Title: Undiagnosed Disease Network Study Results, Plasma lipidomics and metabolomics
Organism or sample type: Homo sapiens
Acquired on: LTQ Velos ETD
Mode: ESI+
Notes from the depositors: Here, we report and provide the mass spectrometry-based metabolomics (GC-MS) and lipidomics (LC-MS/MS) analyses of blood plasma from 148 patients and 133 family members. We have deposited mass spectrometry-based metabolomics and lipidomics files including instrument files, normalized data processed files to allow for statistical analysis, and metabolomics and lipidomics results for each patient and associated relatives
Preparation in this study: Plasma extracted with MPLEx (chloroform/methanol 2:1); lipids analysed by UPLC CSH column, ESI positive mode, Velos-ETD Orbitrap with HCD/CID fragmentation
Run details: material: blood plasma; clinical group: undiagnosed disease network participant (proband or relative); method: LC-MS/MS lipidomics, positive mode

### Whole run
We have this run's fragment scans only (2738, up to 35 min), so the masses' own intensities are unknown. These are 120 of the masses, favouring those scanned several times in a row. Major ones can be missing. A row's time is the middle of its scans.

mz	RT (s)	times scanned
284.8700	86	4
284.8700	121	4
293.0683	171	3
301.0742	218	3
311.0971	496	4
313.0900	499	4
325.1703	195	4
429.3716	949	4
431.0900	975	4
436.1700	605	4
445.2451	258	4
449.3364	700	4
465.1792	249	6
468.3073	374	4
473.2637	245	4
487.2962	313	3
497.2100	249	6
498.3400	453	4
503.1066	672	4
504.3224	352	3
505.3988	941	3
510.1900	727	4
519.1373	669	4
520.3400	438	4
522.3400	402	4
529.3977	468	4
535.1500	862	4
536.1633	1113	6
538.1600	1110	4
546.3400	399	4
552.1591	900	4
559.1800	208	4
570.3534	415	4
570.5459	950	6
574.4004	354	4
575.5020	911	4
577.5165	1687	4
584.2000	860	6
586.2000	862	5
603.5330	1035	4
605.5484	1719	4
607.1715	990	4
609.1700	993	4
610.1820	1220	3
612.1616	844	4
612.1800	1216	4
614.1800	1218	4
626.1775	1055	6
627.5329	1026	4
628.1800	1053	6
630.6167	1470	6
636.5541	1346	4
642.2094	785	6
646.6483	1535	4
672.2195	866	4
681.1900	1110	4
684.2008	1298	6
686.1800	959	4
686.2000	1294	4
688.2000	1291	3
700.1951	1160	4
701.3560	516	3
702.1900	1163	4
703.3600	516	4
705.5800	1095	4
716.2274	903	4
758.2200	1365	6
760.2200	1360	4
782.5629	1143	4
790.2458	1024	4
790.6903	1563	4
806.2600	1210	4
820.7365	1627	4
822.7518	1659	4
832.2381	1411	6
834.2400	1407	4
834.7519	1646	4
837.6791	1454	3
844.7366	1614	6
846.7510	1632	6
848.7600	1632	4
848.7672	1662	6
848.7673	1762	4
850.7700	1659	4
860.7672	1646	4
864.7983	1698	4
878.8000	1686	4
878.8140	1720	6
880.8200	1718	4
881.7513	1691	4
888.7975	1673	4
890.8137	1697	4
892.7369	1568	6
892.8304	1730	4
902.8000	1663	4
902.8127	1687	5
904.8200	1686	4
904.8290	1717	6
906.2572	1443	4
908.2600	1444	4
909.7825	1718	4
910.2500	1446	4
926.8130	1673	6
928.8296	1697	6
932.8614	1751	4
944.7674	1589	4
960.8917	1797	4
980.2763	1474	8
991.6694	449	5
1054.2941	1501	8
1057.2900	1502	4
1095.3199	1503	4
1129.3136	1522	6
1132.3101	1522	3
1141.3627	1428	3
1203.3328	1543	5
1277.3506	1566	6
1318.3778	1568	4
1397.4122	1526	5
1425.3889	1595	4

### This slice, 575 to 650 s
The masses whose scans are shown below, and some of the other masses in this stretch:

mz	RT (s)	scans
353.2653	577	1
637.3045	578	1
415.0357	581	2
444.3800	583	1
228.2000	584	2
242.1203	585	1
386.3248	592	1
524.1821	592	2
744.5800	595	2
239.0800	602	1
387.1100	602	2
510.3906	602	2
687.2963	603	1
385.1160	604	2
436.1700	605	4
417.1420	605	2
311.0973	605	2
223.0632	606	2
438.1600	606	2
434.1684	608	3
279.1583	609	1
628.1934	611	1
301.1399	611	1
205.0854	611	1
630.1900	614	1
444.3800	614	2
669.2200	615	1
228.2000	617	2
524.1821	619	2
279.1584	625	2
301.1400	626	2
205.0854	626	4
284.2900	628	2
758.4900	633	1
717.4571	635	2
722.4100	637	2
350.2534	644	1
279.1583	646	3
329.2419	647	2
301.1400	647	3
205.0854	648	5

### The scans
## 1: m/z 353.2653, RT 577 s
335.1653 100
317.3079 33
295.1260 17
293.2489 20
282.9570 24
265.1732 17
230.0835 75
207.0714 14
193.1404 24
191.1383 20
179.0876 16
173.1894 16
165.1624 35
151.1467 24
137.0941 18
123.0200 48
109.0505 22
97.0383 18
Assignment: Small ions: 173.1894 C11H25O+, 109.0505 C4H5N4+.

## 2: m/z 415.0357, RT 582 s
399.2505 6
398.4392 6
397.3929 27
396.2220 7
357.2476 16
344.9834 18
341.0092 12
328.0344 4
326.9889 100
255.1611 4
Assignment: Reads as inorganic or metal-containing ion. This scan alone may not settle the call.

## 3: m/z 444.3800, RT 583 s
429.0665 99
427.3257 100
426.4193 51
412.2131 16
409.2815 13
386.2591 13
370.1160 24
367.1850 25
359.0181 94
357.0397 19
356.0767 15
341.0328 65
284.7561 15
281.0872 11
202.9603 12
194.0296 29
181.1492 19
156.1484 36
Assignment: Tentative composition C24H50N3O4+. This scan alone may not settle the call. Some main peaks are unassigned, so the spectrum may be mixed.

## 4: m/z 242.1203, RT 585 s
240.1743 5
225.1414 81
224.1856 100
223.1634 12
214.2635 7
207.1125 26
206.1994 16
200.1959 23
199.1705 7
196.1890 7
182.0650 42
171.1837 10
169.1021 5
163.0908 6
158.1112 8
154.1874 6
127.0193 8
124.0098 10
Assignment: Tentative composition C12H20NO2S+. This scan alone may not settle the call. Some main peaks are unassigned, so the spectrum may be mixed.

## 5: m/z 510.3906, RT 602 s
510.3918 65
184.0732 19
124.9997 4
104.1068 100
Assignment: Likely the lipid LPC O-18:0 (C26H56NO6P, [M+H]+).

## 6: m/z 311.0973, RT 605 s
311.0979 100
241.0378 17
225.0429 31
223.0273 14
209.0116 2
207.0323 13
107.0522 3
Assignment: Reads as siloxane background ion.

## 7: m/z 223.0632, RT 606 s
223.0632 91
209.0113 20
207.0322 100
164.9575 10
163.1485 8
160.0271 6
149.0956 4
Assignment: Reads as siloxane background ion.

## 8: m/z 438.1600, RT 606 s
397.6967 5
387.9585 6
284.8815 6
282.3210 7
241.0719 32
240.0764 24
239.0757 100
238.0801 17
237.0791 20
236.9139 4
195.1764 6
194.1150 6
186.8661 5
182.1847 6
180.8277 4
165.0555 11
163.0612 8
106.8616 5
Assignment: Not annotated.

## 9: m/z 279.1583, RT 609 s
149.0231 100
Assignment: C16H23O4+; most likely C16H22O4 as [M+H]+. No structure assigned. Class: Benzene and substituted derivatives.

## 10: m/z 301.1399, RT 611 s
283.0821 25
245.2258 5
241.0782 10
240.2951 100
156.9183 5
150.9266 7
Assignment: Ion formula C16H22NaO4+; adduct and structure open. This ion alone may not settle the call.

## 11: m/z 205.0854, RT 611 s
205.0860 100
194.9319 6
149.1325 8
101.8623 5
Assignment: Tentative composition C12H13O3+.

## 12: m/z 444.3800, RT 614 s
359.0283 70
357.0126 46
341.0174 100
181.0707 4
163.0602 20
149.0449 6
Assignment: Reads as siloxane background ion.

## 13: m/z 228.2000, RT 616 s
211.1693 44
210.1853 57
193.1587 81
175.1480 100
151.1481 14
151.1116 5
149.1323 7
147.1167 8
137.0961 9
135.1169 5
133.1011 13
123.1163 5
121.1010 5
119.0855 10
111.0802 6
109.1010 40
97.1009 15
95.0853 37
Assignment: Not annotated.

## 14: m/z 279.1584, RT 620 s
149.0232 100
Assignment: [M+H]+ of C16H22O4; a weak lead is Dibutyl phthalate, CCCCOC(=O)c1ccccc1C(=O)OCCCC or something close to it.

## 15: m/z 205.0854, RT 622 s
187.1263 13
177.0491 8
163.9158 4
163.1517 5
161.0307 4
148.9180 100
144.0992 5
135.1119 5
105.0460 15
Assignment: Tentative composition C12H13O3+. This scan alone may not settle the call. Some main peaks are unassigned, so the spectrum may be mixed.

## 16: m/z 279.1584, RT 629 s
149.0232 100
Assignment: C16H23O4+; most likely C16H22O4 as [M+H]+. No structure assigned. Class: Benzene and substituted derivatives.

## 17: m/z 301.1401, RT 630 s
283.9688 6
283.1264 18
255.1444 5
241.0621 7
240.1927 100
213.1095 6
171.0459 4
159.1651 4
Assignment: Ion formula C16H22NaO4+; adduct and structure open. This ion alone may not settle the call.

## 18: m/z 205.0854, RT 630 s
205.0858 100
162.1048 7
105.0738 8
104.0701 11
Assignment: Tentative composition C12H13O3+. This scan alone may not settle the call.

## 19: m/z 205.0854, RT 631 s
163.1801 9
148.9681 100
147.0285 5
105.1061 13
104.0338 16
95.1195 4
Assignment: Tentative composition C12H13O3+. This scan alone may not settle the call. Some main peaks are unassigned, so the spectrum may be mixed.

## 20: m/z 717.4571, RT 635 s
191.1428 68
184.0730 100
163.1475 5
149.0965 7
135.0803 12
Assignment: Small ions: 149.0965 C10H13O+, 135.0803 C9H11O+.

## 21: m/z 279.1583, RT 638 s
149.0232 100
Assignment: C16H23O4+; most likely C16H22O4 as [M+H]+. No structure assigned.

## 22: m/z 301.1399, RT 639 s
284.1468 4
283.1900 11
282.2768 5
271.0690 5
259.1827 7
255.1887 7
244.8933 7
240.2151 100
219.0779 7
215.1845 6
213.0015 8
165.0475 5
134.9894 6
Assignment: Tentative composition C16H22NaO4+. This scan alone may not settle the call.

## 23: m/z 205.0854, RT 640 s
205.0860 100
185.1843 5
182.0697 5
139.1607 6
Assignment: Tentative composition C12H13O3+.

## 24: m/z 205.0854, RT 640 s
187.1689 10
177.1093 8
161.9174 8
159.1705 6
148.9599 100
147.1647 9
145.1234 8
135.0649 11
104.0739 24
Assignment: Tentative composition C12H13O3+. This scan alone may not settle the call. Some main peaks are unassigned, so the spectrum may be mixed.

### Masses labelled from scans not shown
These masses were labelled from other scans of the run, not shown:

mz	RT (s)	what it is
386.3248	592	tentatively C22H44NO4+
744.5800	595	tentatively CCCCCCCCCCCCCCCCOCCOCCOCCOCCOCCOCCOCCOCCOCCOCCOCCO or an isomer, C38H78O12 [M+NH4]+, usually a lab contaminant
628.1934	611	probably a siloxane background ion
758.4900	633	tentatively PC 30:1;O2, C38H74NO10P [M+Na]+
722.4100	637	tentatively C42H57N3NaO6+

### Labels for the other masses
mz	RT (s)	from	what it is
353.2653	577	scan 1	unknown
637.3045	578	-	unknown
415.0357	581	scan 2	probably an inorganic or metal-containing ion
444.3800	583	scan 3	tentatively C24H50N3O4+ (the spectrum may be mixed)
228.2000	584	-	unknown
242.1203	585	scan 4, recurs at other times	tentatively C12H20NO2S+ (the spectrum may be mixed) (perhaps background, or a peak's tail)
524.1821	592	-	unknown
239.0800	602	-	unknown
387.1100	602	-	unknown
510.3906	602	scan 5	likely LPC O-18:0, C26H56NO6P [M+H]+
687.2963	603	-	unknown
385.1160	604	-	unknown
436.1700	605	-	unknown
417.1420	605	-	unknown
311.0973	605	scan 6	probably a siloxane background ion
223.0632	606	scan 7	probably a siloxane background ion
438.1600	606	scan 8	unknown
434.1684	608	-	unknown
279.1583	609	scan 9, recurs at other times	probably C16H22O4 [M+H]+ (perhaps background, or a peak's tail)
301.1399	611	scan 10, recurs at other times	probably C16H22NaO4+ (perhaps background, or a peak's tail)
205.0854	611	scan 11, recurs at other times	tentatively C12H13O3+ (perhaps background, or a peak's tail)
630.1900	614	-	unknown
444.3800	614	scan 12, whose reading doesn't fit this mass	unknown
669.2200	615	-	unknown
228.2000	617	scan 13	unknown
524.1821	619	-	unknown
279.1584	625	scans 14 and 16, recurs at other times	tentatively Dibutyl phthalate or an isomer, C16H22O4 [M+H]+, usually a lab contaminant (perhaps background, or a peak's tail)
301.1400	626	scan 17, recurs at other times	probably C16H22NaO4+ (perhaps background, or a peak's tail)
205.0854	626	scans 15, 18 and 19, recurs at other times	tentatively C12H13O3+ (the spectrum may be mixed) (perhaps background, or a peak's tail)
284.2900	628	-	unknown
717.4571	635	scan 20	unknown
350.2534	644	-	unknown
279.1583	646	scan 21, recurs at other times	probably C16H22O4 [M+H]+ (perhaps background, or a peak's tail)
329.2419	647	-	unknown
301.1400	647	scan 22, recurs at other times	tentatively C16H22NaO4+ (perhaps background, or a peak's tail)
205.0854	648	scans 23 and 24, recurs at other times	tentatively C12H13O3+ (perhaps background, or a peak's tail)